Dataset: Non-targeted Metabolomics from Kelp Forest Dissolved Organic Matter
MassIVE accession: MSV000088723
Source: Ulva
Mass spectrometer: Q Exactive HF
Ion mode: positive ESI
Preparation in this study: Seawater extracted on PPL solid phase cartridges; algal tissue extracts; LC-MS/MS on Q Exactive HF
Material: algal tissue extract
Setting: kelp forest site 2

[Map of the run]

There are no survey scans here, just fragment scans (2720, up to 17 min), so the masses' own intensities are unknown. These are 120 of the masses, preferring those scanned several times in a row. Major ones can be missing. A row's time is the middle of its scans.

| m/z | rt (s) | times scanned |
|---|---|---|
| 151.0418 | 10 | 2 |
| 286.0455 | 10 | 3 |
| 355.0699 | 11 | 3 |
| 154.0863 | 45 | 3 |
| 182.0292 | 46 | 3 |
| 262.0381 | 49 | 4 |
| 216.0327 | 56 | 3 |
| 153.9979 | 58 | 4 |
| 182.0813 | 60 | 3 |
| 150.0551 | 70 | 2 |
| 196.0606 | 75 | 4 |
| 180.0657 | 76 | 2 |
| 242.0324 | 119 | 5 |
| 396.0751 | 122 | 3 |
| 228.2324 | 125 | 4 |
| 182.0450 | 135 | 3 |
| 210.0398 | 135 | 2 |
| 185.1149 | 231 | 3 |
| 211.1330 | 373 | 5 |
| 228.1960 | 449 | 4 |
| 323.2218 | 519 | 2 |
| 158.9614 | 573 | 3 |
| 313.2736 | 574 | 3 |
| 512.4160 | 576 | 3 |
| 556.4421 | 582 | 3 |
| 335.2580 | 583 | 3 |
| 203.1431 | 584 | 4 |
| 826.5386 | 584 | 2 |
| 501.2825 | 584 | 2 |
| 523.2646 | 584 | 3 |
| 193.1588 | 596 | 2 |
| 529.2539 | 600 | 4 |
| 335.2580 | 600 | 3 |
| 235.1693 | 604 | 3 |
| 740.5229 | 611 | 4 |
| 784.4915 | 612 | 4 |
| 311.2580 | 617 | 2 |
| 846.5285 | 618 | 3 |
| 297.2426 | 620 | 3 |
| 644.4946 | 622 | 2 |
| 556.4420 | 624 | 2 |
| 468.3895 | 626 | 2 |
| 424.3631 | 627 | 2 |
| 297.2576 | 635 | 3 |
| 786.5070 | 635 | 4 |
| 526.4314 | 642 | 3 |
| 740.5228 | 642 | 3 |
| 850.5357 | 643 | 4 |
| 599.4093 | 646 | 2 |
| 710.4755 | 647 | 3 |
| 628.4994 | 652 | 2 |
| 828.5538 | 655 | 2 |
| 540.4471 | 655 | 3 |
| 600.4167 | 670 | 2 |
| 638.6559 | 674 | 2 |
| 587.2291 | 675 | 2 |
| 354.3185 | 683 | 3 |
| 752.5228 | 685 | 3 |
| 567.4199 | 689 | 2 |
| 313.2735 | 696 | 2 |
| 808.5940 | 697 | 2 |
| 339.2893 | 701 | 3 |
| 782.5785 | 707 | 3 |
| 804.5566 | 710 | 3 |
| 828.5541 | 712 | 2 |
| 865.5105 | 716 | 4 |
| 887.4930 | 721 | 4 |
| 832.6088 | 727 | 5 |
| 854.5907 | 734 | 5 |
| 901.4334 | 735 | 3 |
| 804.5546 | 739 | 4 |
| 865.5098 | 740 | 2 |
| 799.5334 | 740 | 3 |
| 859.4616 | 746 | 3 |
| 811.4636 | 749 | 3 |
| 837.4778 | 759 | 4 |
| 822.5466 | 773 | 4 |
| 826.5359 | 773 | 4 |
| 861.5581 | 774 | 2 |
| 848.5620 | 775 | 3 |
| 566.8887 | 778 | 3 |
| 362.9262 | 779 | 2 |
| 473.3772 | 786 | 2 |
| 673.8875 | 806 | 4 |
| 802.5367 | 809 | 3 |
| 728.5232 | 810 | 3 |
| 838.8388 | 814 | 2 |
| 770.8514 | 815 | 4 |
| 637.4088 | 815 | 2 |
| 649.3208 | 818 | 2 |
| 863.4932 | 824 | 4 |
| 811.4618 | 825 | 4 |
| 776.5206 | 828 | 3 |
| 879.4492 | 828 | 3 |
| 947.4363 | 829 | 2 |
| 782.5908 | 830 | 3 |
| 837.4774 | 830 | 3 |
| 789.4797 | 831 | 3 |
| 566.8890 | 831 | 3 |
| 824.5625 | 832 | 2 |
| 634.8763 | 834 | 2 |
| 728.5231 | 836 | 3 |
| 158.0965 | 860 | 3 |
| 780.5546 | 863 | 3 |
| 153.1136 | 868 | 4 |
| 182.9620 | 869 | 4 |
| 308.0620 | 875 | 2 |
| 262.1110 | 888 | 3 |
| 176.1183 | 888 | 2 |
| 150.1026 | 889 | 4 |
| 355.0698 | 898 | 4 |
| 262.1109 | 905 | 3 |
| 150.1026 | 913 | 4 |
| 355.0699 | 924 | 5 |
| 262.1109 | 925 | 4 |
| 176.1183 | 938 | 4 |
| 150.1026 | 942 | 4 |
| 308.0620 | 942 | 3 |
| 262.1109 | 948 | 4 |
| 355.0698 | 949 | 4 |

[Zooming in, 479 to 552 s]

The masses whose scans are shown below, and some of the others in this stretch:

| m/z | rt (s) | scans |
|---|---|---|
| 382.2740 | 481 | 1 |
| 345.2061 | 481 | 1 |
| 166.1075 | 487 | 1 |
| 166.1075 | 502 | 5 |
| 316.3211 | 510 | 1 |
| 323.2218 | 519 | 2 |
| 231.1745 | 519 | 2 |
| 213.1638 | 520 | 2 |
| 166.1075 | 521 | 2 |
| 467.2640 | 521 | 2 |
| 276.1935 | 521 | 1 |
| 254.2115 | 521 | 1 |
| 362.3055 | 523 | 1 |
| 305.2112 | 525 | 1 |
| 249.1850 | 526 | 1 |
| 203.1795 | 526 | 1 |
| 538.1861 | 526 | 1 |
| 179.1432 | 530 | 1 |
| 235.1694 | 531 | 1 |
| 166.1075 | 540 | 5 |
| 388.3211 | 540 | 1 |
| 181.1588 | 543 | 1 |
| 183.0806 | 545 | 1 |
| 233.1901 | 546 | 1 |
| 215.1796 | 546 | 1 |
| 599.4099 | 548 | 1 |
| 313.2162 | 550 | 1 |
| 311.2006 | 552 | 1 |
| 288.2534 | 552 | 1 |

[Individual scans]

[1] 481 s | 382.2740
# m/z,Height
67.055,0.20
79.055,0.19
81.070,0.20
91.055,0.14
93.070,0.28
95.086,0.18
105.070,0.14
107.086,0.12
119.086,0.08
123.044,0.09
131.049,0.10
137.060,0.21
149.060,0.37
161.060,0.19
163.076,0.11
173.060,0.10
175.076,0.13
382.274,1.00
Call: Best ion formula, uncertain: C25H36NO2+.
Fragment ions: m/z 382.274 precursor; m/z 175.076 C11H11O2+; m/z 173.060 C11H9O2+; m/z 163.076 C10H11O2+; m/z 161.060 C10H9O2+; m/z 149.060 C9H9O2+; m/z 137.060 C8H9O2+; m/z 131.049 C9H7O+; m/z 123.044 C7H7O2+; m/z 119.086 C9H11+; m/z 107.086 C8H11+; m/z 105.070 C8H9+; m/z 95.086 C7H11+; m/z 93.070 C7H9+; m/z 91.055 C7H7+; m/z 81.070 C6H9+; m/z 79.055 C6H7+; m/z 67.055 C5H7+

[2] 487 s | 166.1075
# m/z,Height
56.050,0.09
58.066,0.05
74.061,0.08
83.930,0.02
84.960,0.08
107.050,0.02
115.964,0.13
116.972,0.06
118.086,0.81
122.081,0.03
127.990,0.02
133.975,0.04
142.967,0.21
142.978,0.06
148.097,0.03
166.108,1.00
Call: Composition C6H16NO4+; not identified further.
Fragment ions: m/z 166.108 precursor; m/z 122.081 C4H12NO3+ (loss of C2H4O); m/z 118.086 C5H12NO2+ (loss of CH4O2); m/z 74.061 C3H8NO+ (loss of C3H8O3); m/z 58.066 C3H8N+ (loss of C3H8O4); m/z 56.050 C3H6N+
Candidates for C6H15NO4 [M+H]+, with the chance of each: 0.48 2-hydroxy-N,N-bis(2-hydroxyethyl)ethanamine oxide, [O-][N+](CCO)(CCO)CCO; 0.52 not listed

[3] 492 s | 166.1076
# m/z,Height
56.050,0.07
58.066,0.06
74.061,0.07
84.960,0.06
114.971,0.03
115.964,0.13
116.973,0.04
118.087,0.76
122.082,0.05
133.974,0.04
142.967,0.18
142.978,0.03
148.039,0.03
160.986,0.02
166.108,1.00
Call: Composition C6H16NO4+; not identified further.
Fragment ions: m/z 166.108 precursor; m/z 122.082 C4H12NO3+ (loss of C2H4O); m/z 118.087 C5H12NO2+ (loss of CH4O2); m/z 74.061 C3H8NO+ (loss of C3H8O3); m/z 58.066 C3H8N+ (loss of C3H8O4); m/z 56.050 C3H6N+
Candidates for C6H15NO4 [M+H]+, with the chance of each: 0.48 2-hydroxy-N,N-bis(2-hydroxyethyl)ethanamine oxide, [O-][N+](CCO)(CCO)CCO; 0.52 not listed

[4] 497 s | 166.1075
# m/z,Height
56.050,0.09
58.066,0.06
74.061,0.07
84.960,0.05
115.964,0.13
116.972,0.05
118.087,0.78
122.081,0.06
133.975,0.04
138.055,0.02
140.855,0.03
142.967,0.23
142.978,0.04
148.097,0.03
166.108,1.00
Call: Composition C6H16NO4+; not identified further.
Fragment ions: m/z 166.108 precursor; m/z 148.097 C6H14NO3+ (loss of H2O); m/z 122.081 C4H12NO3+ (loss of C2H4O); m/z 118.087 C5H12NO2+ (loss of CH4O2); m/z 74.061 C3H8NO+ (loss of C3H8O3); m/z 58.066 C3H8N+ (loss of C3H8O4); m/z 56.050 C3H6N+
Candidates for C6H15NO4 [M+H]+, with the chance of each: 0.48 2-hydroxy-N,N-bis(2-hydroxyethyl)ethanamine oxide, [O-][N+](CCO)(CCO)CCO; 0.52 not listed

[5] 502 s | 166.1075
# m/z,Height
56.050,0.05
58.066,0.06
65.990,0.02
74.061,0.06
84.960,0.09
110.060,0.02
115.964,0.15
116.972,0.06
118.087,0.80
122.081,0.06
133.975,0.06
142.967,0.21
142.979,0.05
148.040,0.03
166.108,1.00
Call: Composition C6H16NO4+; not identified further.
Fragment ions: m/z 166.108 precursor; m/z 122.081 C4H12NO3+ (loss of C2H4O); m/z 118.087 C5H12NO2+ (loss of CH4O2); m/z 74.061 C3H8NO+ (loss of C3H8O3); m/z 58.066 C3H8N+ (loss of C3H8O4); m/z 56.050 C3H6N+
Candidates for C6H15NO4 [M+H]+, with the chance of each: 0.48 2-hydroxy-N,N-bis(2-hydroxyethyl)ethanamine oxide, [O-][N+](CCO)(CCO)CCO; 0.52 not listed

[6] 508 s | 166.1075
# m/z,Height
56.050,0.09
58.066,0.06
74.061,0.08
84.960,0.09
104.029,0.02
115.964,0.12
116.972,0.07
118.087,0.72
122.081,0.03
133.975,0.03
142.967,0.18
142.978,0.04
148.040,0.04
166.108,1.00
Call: Composition C6H16NO4+; not identified further.
Fragment ions: m/z 166.108 precursor; m/z 122.081 C4H12NO3+ (loss of C2H4O); m/z 118.087 C5H12NO2+ (loss of CH4O2); m/z 74.061 C3H8NO+ (loss of C3H8O3); m/z 58.066 C3H8N+ (loss of C3H8O4); m/z 56.050 C3H6N+
Candidates for C6H15NO4 [M+H]+, with the chance of each: 0.48 2-hydroxy-N,N-bis(2-hydroxyethyl)ethanamine oxide, [O-][N+](CCO)(CCO)CCO; 0.52 not listed

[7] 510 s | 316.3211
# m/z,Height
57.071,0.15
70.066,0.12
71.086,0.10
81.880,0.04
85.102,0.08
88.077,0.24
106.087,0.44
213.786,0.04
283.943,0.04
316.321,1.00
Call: Composition C19H42NO2+; not identified further.
Fragment ions: m/z 316.321 precursor; m/z 85.102 C6H13+; m/z 71.086 C5H11+; m/z 57.071 C4H9+

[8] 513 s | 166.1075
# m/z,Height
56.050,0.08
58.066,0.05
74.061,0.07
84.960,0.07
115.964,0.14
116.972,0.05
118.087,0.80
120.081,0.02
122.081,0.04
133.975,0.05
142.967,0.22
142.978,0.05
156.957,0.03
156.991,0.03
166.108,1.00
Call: Composition C6H16NO4+; not identified further.
Fragment ions: m/z 166.108 precursor; m/z 122.081 C4H12NO3+ (loss of C2H4O); m/z 118.087 C5H12NO2+ (loss of CH4O2); m/z 74.061 C3H8NO+ (loss of C3H8O3); m/z 58.066 C3H8N+ (loss of C3H8O4); m/z 56.050 C3H6N+
Candidates for C6H15NO4 [M+H]+, with the chance of each: 0.48 2-hydroxy-N,N-bis(2-hydroxyethyl)ethanamine oxide, [O-][N+](CCO)(CCO)CCO; 0.52 not listed

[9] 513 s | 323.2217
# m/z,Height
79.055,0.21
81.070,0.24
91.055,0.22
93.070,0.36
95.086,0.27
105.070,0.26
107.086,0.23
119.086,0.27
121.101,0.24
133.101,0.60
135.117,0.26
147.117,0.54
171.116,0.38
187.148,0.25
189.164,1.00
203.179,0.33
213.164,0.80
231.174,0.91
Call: Composition C19H31O4+; not identified further.
Fragment ions: m/z 231.174 C16H23O+ (loss of C3H8O3); m/z 213.164 C16H21+; m/z 203.179 C15H23+ (loss of C4H8O4); m/z 189.164 C14H21+ (loss of C5H10O4); m/z 171.116 C13H15+; m/z 147.117 C11H15+ (loss of C8H16O4); m/z 135.117 C10H15+ (loss of C9H16O4); m/z 133.101 C10H13+ (loss of C9H18O4); m/z 121.101 C9H13+; m/z 119.086 C9H11+; m/z 107.086 C8H11+; m/z 105.070 C8H9+; m/z 95.086 C7H11+; m/z 93.070 C7H9+; m/z 91.055 C7H7+; m/z 81.070 C6H9+; m/z 79.055 C6H7+

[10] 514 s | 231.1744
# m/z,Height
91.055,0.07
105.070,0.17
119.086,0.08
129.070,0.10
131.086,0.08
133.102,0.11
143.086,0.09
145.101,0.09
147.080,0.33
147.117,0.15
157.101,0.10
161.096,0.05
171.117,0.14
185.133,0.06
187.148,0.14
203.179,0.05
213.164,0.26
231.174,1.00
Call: Composition C16H23O+; not identified further.
Fragment ions: m/z 231.174 precursor; m/z 213.164 C16H21+ (loss of H2O); m/z 203.179 C15H23+ (loss of CO); m/z 187.148 C14H19+ (loss of C2H4O); m/z 185.133 C14H17+ (loss of C2H6O); m/z 171.117 C13H15+ (loss of C3H8O); m/z 161.096 C11H13O+ (loss of C5H10); m/z 157.101 C12H13+ (loss of C4H10O); m/z 147.117 C11H15+ (loss of C5H8O); m/z 147.080 C10H11O+ (loss of C6H12); m/z 145.101 C11H13+ (loss of C5H10O); m/z 143.086 C11H11+ (loss of C5H12O); m/z 133.102 C10H13+ (loss of C6H10O); m/z 131.086 C10H11+ (loss of C6H12O); m/z 129.070 C10H9+ (loss of C6H14O); m/z 119.086 C9H11+ (loss of C7H12O); m/z 105.070 C8H9+ (loss of C8H14O); m/z 91.055 C7H7+ (loss of C9H16O)

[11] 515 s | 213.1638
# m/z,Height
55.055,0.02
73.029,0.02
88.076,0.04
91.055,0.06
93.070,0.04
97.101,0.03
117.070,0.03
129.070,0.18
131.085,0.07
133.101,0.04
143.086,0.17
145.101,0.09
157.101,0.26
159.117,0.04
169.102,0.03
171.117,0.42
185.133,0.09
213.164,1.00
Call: Composition C16H21+; not identified further.
Fragment ions: m/z 213.164 precursor; m/z 185.133 C14H17+ (loss of C2H4); m/z 171.117 C13H15+ (loss of C3H6); m/z 169.102 C13H13+ (loss of C3H8); m/z 159.117 C12H15+ (loss of C4H6); m/z 157.101 C12H13+ (loss of C4H8); m/z 145.101 C11H13+ (loss of C5H8); m/z 143.086 C11H11+ (loss of C5H10); m/z 133.101 C10H13+ (loss of C6H8); m/z 131.085 C10H11+ (loss of C6H10); m/z 129.070 C10H9+ (loss of C6H12); m/z 117.070 C9H9+ (loss of C7H12); m/z 97.101 C7H13+ (loss of C9H8); m/z 93.070 C7H9+ (loss of C9H12); m/z 91.055 C7H7+ (loss of C9H14); m/z 55.055 C4H7+ (loss of C12H14)

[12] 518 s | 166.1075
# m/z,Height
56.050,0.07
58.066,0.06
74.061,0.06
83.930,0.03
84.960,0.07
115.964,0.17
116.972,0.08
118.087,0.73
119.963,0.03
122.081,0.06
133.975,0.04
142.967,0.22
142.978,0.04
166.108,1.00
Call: Composition C6H16NO4+; not identified further.
Fragment ions: m/z 166.108 precursor; m/z 122.081 C4H12NO3+ (loss of C2H4O); m/z 118.087 C5H12NO2+ (loss of CH4O2); m/z 74.061 C3H8NO+ (loss of C3H8O3); m/z 58.066 C3H8N+ (loss of C3H8O4); m/z 56.050 C3H6N+
Candidates for C6H15NO4 [M+H]+, with the chance of each: 0.48 2-hydroxy-N,N-bis(2-hydroxyethyl)ethanamine oxide, [O-][N+](CCO)(CCO)CCO; 0.52 not listed

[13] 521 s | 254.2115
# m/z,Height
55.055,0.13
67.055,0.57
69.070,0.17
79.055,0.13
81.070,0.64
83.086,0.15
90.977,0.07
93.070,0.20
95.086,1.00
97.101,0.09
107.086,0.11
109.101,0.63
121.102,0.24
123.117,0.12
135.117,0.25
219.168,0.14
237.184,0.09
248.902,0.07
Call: Composition C15H28NO2+; not identified further.
Fragment ions: m/z 135.117 C10H15+ (loss of C5H13NO2); m/z 123.117 C9H15+ (loss of C6H13NO2); m/z 121.102 C9H13+ (loss of C6H15NO2); m/z 109.101 C8H13+ (loss of C7H15NO2); m/z 107.086 C8H11+ (loss of C7H17NO2); m/z 97.101 C7H13+ (loss of C8H15NO2); m/z 95.086 C7H11+ (loss of C8H17NO2); m/z 93.070 C7H9+ (loss of C8H19NO2); m/z 83.086 C6H11+ (loss of C9H17NO2); m/z 81.070 C6H9+ (loss of C9H19NO2); m/z 79.055 C6H7+ (loss of C9H21NO2); m/z 69.070 C5H9+ (loss of C10H19NO2); m/z 67.055 C5H7+ (loss of C10H21NO2); m/z 55.055 C4H7+ (loss of C11H21NO2)

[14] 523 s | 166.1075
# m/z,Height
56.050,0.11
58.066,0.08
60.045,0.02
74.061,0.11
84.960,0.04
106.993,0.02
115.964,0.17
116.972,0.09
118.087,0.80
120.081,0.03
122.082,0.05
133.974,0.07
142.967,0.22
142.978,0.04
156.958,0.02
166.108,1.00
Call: Composition C6H16NO4+; not identified further.
Fragment ions: m/z 166.108 precursor; m/z 122.082 C4H12NO3+ (loss of C2H4O); m/z 118.087 C5H12NO2+ (loss of CH4O2); m/z 74.061 C3H8NO+ (loss of C3H8O3); m/z 58.066 C3H8N+ (loss of C3H8O4); m/z 56.050 C3H6N+
Candidates for C6H15NO4 [M+H]+, with the chance of each: 0.48 2-hydroxy-N,N-bis(2-hydroxyethyl)ethanamine oxide, [O-][N+](CCO)(CCO)CCO; 0.52 not listed

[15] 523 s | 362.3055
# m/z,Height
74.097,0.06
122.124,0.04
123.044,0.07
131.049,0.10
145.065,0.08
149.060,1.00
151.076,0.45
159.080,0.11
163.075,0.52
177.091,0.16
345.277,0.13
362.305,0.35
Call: Composition C23H40NO2+; not identified further. Likely class: Carboxylic acids and derivatives.
Fragment ions: m/z 362.305 precursor; m/z 177.091 C11H13O2+ (loss of C12H27N); m/z 163.075 C10H11O2+ (loss of C13H29N); m/z 159.080 C11H11O+; m/z 151.076 C9H11O2+; m/z 149.060 C9H9O2+; m/z 145.065 C10H9O+; m/z 131.049 C9H7O+; m/z 123.044 C7H7O2+; m/z 74.097 C4H12N+

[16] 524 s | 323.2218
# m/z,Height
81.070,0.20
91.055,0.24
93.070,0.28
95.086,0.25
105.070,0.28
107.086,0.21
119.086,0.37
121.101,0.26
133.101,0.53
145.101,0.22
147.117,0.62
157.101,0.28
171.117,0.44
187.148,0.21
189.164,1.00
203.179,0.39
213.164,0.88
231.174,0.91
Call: Composition C19H31O4+; not identified further.
Fragment ions: m/z 231.174 C16H23O+ (loss of C3H8O3); m/z 213.164 C16H21+; m/z 189.164 C14H21+ (loss of C5H10O4); m/z 187.148 C14H19+ (loss of C5H12O4); m/z 171.117 C13H15+; m/z 157.101 C12H13+; m/z 147.117 C11H15+ (loss of C8H16O4); m/z 145.101 C11H13+ (loss of C8H18O4); m/z 133.101 C10H13+ (loss of C9H18O4); m/z 121.101 C9H13+; m/z 119.086 C9H11+; m/z 107.086 C8H11+; m/z 105.070 C8H9+; m/z 95.086 C7H11+; m/z 93.070 C7H9+; m/z 91.055 C7H7+; m/z 81.070 C6H9+

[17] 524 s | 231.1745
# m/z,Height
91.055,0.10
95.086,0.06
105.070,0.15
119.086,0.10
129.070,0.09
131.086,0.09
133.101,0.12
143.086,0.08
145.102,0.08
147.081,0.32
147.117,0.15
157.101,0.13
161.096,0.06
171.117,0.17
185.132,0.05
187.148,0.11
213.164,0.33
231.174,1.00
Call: Composition C16H23O+; not identified further.
Fragment ions: m/z 231.174 precursor; m/z 213.164 C16H21+ (loss of H2O); m/z 187.148 C14H19+ (loss of C2H4O); m/z 185.132 C14H17+ (loss of C2H6O); m/z 171.117 C13H15+ (loss of C3H8O); m/z 161.096 C11H13O+ (loss of C5H10); m/z 157.101 C12H13+ (loss of C4H10O); m/z 147.117 C11H15+ (loss of C5H8O); m/z 147.081 C10H11O+ (loss of C6H12); m/z 145.102 C11H13+ (loss of C5H10O); m/z 143.086 C11H11+ (loss of C5H12O); m/z 133.101 C10H13+ (loss of C6H10O); m/z 131.086 C10H11+ (loss of C6H12O); m/z 129.070 C10H9+ (loss of C6H14O); m/z 119.086 C9H11+ (loss of C7H12O); m/z 105.070 C8H9+ (loss of C8H14O); m/z 95.086 C7H11+ (loss of C9H12O); m/z 91.055 C7H7+ (loss of C9H16O)

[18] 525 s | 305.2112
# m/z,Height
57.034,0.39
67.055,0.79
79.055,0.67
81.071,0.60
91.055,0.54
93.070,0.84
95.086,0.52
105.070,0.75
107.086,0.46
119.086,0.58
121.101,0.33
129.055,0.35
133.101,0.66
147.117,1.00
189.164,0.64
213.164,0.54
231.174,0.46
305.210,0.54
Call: Fragments with one fitting formula: 133.101 C10H13+, 129.055 C6H9O3+, 121.101 C9H13+, 119.086 C9H11+, 107.086 C8H11+, 105.070 C8H9+, 95.086 C7H11+, 93.070 C7H9+, 91.055 C7H7+, 81.071 C6H9+, 79.055 C6H7+, 67.055 C5H7+. Possible markers: 91.055 (benzyl or tropylium). Formula: undetermined. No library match.

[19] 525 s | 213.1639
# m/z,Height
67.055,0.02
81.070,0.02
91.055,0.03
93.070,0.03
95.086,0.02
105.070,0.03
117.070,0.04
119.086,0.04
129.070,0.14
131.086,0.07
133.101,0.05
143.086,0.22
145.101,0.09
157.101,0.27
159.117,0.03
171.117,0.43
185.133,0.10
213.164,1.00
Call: Composition C16H21+; not identified further.
Fragment ions: m/z 213.164 precursor; m/z 185.133 C14H17+ (loss of C2H4); m/z 171.117 C13H15+ (loss of C3H6); m/z 159.117 C12H15+ (loss of C4H6); m/z 157.101 C12H13+ (loss of C4H8); m/z 145.101 C11H13+ (loss of C5H8); m/z 143.086 C11H11+ (loss of C5H10); m/z 133.101 C10H13+ (loss of C6H8); m/z 131.086 C10H11+ (loss of C6H10); m/z 129.070 C10H9+ (loss of C6H12); m/z 119.086 C9H11+ (loss of C7H10); m/z 117.070 C9H9+ (loss of C7H12); m/z 105.070 C8H9+ (loss of C8H12); m/z 95.086 C7H11+ (loss of C9H10); m/z 93.070 C7H9+ (loss of C9H12); m/z 91.055 C7H7+ (loss of C9H14); m/z 81.070 C6H9+ (loss of C10H12); m/z 67.055 C5H7+ (loss of C11H14)

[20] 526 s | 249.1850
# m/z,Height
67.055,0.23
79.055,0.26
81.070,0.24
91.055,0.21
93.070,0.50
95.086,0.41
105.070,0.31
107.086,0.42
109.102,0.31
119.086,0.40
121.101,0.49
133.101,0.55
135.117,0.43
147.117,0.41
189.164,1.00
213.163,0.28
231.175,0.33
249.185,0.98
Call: Composition C16H25O2+; not identified further.
Fragment ions: m/z 249.185 precursor; m/z 231.175 C16H23O+ (loss of H2O); m/z 189.164 C14H21+ (loss of C2H4O2); m/z 147.117 C11H15+ (loss of C5H10O2); m/z 135.117 C10H15+ (loss of C6H10O2); m/z 133.101 C10H13+ (loss of C6H12O2); m/z 121.101 C9H13+ (loss of C7H12O2); m/z 119.086 C9H11+ (loss of C7H14O2); m/z 109.102 C8H13+ (loss of C8H12O2); m/z 107.086 C8H11+ (loss of C8H14O2); m/z 105.070 C8H9+ (loss of C8H16O2); m/z 95.086 C7H11+ (loss of C9H14O2); m/z 93.070 C7H9+ (loss of C9H16O2); m/z 91.055 C7H7+ (loss of C9H18O2); m/z 81.070 C6H9+ (loss of C10H16O2); m/z 79.055 C6H7+ (loss of C10H18O2); m/z 67.055 C5H7+ (loss of C11H18O2)

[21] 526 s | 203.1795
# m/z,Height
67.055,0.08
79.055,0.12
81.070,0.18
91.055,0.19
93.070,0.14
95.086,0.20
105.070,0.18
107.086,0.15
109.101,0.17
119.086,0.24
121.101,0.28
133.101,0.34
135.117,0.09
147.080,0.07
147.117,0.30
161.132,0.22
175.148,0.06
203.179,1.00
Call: Composition C15H23+; not identified further.
Fragment ions: m/z 203.179 precursor; m/z 175.148 C13H19+ (loss of C2H4); m/z 161.132 C12H17+ (loss of C3H6); m/z 147.117 C11H15+ (loss of C4H8); m/z 135.117 C10H15+ (loss of C5H8); m/z 133.101 C10H13+ (loss of C5H10); m/z 121.101 C9H13+ (loss of C6H10); m/z 119.086 C9H11+ (loss of C6H12); m/z 109.101 C8H13+ (loss of C7H10); m/z 107.086 C8H11+ (loss of C7H12); m/z 105.070 C8H9+ (loss of C7H14); m/z 95.086 C7H11+ (loss of C8H12); m/z 93.070 C7H9+ (loss of C8H14); m/z 91.055 C7H7+ (loss of C8H16); m/z 81.070 C6H9+ (loss of C9H14); m/z 79.055 C6H7+ (loss of C9H16); m/z 67.055 C5H7+ (loss of C10H16)

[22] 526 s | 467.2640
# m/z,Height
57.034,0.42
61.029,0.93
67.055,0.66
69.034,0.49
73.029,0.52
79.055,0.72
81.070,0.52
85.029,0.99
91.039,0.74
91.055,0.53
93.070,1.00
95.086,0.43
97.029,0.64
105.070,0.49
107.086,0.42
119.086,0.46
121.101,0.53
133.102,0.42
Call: Likely the lipid MGMG 16:4 (C25H40O9, [M+H-H2O]+).
Fragment ions: m/z 133.102 C10H13+; m/z 121.101 C9H13+; m/z 119.086 C9H11+; m/z 107.086 C8H11+; m/z 105.070 C8H9+; m/z 97.029 C5H5O2+; m/z 95.086 C7H11+; m/z 93.070 C7H9+; m/z 91.055 C7H7+; m/z 91.039 C3H7O3+; m/z 85.029 C4H5O2+; m/z 81.070 C6H9+; m/z 79.055 C6H7+; m/z 73.029 C3H5O2+; m/z 69.034 C4H5O+; m/z 67.055 C5H7+; m/z 61.029 C2H5O2+; m/z 57.034 C3H5O+

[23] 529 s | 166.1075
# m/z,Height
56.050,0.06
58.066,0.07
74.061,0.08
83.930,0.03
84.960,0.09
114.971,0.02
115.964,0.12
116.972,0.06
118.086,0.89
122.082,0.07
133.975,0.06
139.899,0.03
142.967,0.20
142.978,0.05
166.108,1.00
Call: Composition C6H16NO4+; not identified further.
Fragment ions: m/z 166.108 precursor; m/z 122.082 C4H12NO3+ (loss of C2H4O); m/z 118.086 C5H12NO2+ (loss of CH4O2); m/z 74.061 C3H8NO+ (loss of C3H8O3); m/z 58.066 C3H8N+ (loss of C3H8O4); m/z 56.050 C3H6N+
Candidates for C6H15NO4 [M+H]+, with the chance of each: 0.48 2-hydroxy-N,N-bis(2-hydroxyethyl)ethanamine oxide, [O-][N+](CCO)(CCO)CCO; 0.52 not listed

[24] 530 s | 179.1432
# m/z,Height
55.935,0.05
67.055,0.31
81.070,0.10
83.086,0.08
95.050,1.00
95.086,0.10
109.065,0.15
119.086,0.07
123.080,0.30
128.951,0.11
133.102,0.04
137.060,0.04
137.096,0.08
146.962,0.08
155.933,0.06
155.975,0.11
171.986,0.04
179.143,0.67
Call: Composition C12H19O+; not identified further.
Fragment ions: m/z 179.143 precursor; m/z 137.096 C9H13O+ (loss of C3H6); m/z 133.102 C10H13+ (loss of C2H6O); m/z 123.080 C8H11O+ (loss of C4H8); m/z 119.086 C9H11+ (loss of C3H8O); m/z 109.065 C7H9O+ (loss of C5H10); m/z 95.086 C7H11+ (loss of C5H8O); m/z 95.050 C6H7O+ (loss of C6H12); m/z 83.086 C6H11+ (loss of C6H8O); m/z 81.070 C6H9+ (loss of C6H10O); m/z 67.055 C5H7+ (loss of C7H12O)

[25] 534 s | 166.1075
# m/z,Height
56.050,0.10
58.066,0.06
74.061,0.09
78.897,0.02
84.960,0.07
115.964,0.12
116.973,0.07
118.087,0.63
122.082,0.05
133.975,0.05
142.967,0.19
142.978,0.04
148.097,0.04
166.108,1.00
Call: Composition C6H16NO4+; not identified further.
Fragment ions: m/z 166.108 precursor; m/z 148.097 C6H14NO3+ (loss of H2O); m/z 122.082 C4H12NO3+ (loss of C2H4O); m/z 118.087 C5H12NO2+ (loss of CH4O2); m/z 74.061 C3H8NO+ (loss of C3H8O3); m/z 58.066 C3H8N+ (loss of C3H8O4); m/z 56.050 C3H6N+
Candidates for C6H15NO4 [M+H]+, with the chance of each: 0.48 2-hydroxy-N,N-bis(2-hydroxyethyl)ethanamine oxide, [O-][N+](CCO)(CCO)CCO; 0.52 not listed

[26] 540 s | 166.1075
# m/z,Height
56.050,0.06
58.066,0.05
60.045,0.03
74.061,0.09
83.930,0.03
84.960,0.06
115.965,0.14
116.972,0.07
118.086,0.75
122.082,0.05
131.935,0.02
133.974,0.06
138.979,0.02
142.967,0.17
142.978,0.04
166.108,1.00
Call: Composition C6H16NO4+; not identified further.
Fragment ions: m/z 166.108 precursor; m/z 122.082 C4H12NO3+ (loss of C2H4O); m/z 118.086 C5H12NO2+ (loss of CH4O2); m/z 74.061 C3H8NO+ (loss of C3H8O3); m/z 58.066 C3H8N+ (loss of C3H8O4); m/z 56.050 C3H6N+
Candidates for C6H15NO4 [M+H]+, with the chance of each: 0.48 2-hydroxy-N,N-bis(2-hydroxyethyl)ethanamine oxide, [O-][N+](CCO)(CCO)CCO; 0.52 not listed

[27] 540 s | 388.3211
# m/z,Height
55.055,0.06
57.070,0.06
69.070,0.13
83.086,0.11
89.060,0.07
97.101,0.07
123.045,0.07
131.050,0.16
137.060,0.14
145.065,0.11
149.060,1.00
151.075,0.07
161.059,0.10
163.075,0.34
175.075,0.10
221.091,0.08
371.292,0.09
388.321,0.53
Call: Composition C25H42NO2+; not identified further.
Fragment ions: m/z 388.321 precursor; m/z 175.075 C11H11O2+; m/z 163.075 C10H11O2+; m/z 161.059 C10H9O2+; m/z 151.075 C9H11O2+; m/z 149.060 C9H9O2+; m/z 145.065 C10H9O+; m/z 137.060 C8H9O2+; m/z 131.050 C9H7O+; m/z 123.045 C7H7O2+; m/z 97.101 C7H13+; m/z 83.086 C6H11+; m/z 69.070 C5H9+; m/z 57.070 C4H9+; m/z 55.055 C4H7+

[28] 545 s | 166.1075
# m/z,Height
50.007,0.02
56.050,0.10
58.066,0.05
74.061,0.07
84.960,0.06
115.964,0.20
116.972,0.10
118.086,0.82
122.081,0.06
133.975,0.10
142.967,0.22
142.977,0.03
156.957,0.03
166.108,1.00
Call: Composition C6H16NO4+; not identified further.
Fragment ions: m/z 166.108 precursor; m/z 122.081 C4H12NO3+ (loss of C2H4O); m/z 118.086 C5H12NO2+ (loss of CH4O2); m/z 74.061 C3H8NO+ (loss of C3H8O3); m/z 58.066 C3H8N+ (loss of C3H8O4); m/z 56.050 C3H6N+
Candidates for C6H15NO4 [M+H]+, with the chance of each: 0.48 2-hydroxy-N,N-bis(2-hydroxyethyl)ethanamine oxide, [O-][N+](CCO)(CCO)CCO; 0.52 not listed

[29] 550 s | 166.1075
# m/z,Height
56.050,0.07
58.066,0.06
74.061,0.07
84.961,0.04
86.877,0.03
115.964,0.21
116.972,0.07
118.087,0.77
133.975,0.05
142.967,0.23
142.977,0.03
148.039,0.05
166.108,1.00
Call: Composition C6H16NO4+; not identified further.
Fragment ions: m/z 166.108 precursor; m/z 118.087 C5H12NO2+ (loss of CH4O2); m/z 74.061 C3H8NO+ (loss of C3H8O3); m/z 58.066 C3H8N+ (loss of C3H8O4); m/z 56.050 C3H6N+
Candidates for C6H15NO4 [M+H]+, with the chance of each: 0.48 2-hydroxy-N,N-bis(2-hydroxyethyl)ethanamine oxide, [O-][N+](CCO)(CCO)CCO; 0.52 not listed

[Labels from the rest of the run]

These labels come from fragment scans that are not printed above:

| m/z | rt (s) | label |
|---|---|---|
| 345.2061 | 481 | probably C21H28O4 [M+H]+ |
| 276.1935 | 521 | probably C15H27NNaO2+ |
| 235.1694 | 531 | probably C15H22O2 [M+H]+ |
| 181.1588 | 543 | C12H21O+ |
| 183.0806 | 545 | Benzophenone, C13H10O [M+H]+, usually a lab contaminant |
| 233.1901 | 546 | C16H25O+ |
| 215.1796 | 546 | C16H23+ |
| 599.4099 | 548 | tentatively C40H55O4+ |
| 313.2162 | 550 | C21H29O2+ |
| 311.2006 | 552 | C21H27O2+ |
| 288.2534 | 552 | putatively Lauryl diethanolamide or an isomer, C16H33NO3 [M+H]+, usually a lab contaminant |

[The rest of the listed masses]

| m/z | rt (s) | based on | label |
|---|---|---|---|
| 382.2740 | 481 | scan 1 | tentatively C25H36NO2+ |
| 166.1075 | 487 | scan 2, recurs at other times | C6H16NO4+ (perhaps background, or a peak's tail) |
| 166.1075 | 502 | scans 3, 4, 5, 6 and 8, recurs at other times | C6H16NO4+ (perhaps background, or a peak's tail) |
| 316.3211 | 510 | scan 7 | C19H42NO2+ |
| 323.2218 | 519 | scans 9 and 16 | C19H31O4+ |
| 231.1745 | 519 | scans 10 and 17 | C16H23O+ |
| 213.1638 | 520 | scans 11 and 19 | C16H21+ |
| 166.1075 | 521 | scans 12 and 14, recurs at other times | C6H16NO4+ (perhaps background, or a peak's tail) |
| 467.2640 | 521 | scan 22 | likely MGMG 16:4, C25H40O9 [M+H-H2O]+ |
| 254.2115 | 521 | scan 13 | C15H28NO2+ |
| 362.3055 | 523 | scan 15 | C23H40NO2+ |
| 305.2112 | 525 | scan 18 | unknown |
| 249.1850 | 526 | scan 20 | C16H25O2+ |
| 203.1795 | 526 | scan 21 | C15H23+ |
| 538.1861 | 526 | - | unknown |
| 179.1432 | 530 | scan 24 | C12H19O+ |
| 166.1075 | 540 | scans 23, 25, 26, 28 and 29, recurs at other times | C6H16NO4+ (perhaps background, or a peak's tail) |
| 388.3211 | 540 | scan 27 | C25H42NO2+ |